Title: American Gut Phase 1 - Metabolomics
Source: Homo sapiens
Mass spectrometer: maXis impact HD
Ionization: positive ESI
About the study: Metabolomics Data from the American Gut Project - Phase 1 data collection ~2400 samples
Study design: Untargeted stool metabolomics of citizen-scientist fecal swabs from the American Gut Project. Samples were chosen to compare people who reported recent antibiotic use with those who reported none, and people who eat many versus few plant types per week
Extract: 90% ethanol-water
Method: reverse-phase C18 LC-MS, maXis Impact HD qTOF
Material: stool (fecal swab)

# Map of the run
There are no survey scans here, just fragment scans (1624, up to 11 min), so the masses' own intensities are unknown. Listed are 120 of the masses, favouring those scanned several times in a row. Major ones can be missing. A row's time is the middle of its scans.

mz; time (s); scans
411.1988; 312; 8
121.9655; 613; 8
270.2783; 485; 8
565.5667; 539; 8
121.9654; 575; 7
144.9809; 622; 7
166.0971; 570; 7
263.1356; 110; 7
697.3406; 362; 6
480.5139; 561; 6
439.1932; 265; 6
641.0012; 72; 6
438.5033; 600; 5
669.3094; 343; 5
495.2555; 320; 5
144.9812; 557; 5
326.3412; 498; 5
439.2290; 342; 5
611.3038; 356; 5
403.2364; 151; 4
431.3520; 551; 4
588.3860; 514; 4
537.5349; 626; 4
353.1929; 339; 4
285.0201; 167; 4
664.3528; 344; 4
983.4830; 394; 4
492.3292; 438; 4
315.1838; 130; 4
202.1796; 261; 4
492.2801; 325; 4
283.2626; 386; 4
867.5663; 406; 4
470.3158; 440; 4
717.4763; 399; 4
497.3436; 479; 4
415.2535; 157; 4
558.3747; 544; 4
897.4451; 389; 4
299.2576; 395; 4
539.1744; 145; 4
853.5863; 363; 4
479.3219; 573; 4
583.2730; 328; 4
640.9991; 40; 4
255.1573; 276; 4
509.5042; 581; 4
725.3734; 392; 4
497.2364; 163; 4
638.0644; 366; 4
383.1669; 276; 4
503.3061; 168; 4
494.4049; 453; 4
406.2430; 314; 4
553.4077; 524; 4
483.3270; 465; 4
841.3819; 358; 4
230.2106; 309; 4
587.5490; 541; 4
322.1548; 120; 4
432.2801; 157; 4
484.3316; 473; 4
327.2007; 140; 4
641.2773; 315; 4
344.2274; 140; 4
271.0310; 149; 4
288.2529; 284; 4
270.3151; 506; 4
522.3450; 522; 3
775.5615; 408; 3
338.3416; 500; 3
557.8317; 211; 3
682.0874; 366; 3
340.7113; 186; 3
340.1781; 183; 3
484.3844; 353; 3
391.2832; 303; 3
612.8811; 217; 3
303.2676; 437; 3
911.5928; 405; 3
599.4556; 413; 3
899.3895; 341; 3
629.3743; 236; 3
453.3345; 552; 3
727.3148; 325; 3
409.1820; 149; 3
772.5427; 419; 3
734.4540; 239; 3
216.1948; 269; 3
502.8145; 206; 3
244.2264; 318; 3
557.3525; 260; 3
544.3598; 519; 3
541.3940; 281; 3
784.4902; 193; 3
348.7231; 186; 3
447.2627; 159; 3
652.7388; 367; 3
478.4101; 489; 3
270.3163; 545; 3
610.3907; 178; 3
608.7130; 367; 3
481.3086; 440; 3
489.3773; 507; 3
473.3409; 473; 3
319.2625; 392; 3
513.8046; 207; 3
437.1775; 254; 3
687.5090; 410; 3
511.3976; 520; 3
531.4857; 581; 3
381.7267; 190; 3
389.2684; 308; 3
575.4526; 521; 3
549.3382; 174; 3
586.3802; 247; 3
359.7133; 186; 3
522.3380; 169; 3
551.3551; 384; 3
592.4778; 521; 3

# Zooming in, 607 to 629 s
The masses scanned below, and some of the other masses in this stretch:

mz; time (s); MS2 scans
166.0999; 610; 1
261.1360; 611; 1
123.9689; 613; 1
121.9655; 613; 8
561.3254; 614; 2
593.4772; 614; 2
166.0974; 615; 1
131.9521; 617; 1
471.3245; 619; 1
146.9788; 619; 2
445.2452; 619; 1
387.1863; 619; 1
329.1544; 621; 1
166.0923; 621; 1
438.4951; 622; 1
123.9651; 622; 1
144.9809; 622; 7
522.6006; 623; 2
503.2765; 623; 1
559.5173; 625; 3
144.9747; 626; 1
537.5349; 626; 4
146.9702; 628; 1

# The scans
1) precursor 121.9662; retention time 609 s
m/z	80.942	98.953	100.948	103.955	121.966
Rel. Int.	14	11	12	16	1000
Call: Likely inorganic or metal-containing ion.

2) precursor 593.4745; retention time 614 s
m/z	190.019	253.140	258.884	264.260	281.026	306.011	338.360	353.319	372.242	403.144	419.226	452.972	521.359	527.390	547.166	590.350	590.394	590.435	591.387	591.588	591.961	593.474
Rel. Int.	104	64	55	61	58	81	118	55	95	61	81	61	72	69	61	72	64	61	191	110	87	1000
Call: Ion formula probably C36H65O6+. This scan alone may not settle the call.

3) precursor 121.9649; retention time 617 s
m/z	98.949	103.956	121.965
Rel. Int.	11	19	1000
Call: Likely inorganic or metal-containing ion. This scan alone may not settle the call.

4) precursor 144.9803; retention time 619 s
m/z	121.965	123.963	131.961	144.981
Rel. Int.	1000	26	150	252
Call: Likely inorganic or metal-containing ion.

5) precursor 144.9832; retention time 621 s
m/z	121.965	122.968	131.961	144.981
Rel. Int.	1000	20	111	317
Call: Ion formula probably C5H2N2NaS+. This scan alone may not settle the call. Some main peaks are unassigned, so the spectrum may be mixed.

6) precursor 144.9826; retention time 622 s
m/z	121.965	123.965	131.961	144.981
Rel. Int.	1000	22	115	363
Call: Likely inorganic or metal-containing ion.

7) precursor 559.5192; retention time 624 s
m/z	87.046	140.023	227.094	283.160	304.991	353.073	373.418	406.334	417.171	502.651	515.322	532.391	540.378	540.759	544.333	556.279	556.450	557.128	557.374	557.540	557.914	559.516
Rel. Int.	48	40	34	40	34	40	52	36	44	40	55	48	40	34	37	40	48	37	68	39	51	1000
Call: Ion formula probably C34H68N2NaO2+. This ion alone may not settle the call.

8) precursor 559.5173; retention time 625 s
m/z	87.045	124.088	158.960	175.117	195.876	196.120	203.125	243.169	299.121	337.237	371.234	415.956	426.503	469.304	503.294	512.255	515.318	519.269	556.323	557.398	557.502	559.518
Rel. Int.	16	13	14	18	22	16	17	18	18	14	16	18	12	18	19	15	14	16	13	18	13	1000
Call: Ion formula probably C34H68N2NaO2+. This ion alone may not settle the call.

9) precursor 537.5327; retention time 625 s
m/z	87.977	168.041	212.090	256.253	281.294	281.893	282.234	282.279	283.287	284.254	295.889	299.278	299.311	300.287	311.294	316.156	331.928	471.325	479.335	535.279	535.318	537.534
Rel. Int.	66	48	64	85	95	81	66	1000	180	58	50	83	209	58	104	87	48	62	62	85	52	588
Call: Ion formula probably C34H69N2O2+.
Peak assignments:
m/z 537.534 C34H69N2O2+ precursor
m/z 311.294 C20H39O2+
m/z 282.279 C18H36NO+
m/z 281.294 C18H37N2+
Structure candidates for C34H68N2O2 [M+H]+, most likely first:
N-[2-(hexadecanoylamino)ethyl]hexadecanamide, CCCCCCCCCCCCCCCC(=O)NCCNC(=O)CCCCCCCCCCCCCCC (38%)
something else (62%)

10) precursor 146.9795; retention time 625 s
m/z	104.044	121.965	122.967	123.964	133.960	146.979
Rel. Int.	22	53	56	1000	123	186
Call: Likely inorganic or metal-containing ion.

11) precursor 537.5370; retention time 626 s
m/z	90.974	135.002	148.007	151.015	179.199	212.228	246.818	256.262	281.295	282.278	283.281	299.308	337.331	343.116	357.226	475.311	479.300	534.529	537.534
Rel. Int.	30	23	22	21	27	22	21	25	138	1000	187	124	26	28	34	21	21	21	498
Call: [M+H]+ of C34H68N2O2; a weak lead is N-[2-(hexadecanoylamino)ethyl]hexadecanamide, CCCCCCCCCCCCCCCC(=O)NCCNC(=O)CCCCCCCCCCCCCCC or something close to it. Class: Fatty Acyls.
Peak assignments:
m/z 537.534 C34H69N2O2+ precursor
m/z 282.278 C18H36NO+
m/z 281.295 C18H37N2+

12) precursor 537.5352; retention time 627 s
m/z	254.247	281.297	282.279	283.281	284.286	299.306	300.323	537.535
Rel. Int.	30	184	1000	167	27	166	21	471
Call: [M+H]+ of C34H68N2O2; a weak lead is N-[2-(hexadecanoylamino)ethyl]hexadecanamide, CCCCCCCCCCCCCCCC(=O)NCCNC(=O)CCCCCCCCCCCCCCC or something close to it. Class: Fatty Acyls. This scan alone may not settle the call.
Peak assignments:
m/z 537.535 C34H69N2O2+ precursor
m/z 299.306 C18H39N2O+
m/z 282.279 C18H36NO+

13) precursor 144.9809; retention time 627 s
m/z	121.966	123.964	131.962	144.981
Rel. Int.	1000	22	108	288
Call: Likely inorganic or metal-containing ion.

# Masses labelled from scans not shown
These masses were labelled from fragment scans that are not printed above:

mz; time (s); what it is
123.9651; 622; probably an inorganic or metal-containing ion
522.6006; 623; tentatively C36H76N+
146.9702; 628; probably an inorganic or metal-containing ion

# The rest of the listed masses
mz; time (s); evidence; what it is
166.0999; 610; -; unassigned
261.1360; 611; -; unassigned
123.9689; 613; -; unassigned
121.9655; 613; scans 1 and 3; probably an inorganic or metal-containing ion
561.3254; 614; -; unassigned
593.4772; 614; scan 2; tentatively C36H65O6+
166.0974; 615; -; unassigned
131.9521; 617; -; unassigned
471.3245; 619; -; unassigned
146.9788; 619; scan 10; probably an inorganic or metal-containing ion
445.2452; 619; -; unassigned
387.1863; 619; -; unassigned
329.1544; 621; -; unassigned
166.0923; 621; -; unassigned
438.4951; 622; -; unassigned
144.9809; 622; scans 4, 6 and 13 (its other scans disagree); probably an inorganic or metal-containing ion
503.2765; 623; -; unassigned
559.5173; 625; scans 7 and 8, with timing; probably [M+Na]+ of the molecule that gives 537.5349 (tentatively N-[2-(hexadecanoylamino)ethyl]hexadecanamide or an isomer), usually a lab contaminant
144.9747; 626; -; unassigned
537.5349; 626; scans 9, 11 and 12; tentatively N-[2-(hexadecanoylamino)ethyl]hexadecanamide or an isomer, C34H68N2O2 [M+H]+, usually a lab contaminant

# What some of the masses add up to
- At 626 s, 2 masses probably come from one molecule, tentatively N-[2-(hexadecanoylamino)ethyl]hexadecanamide or an isomer (C34H68N2O2), usually a lab contaminant: 537.5349 [M+H]+ and 559.5173 [M+Na]+.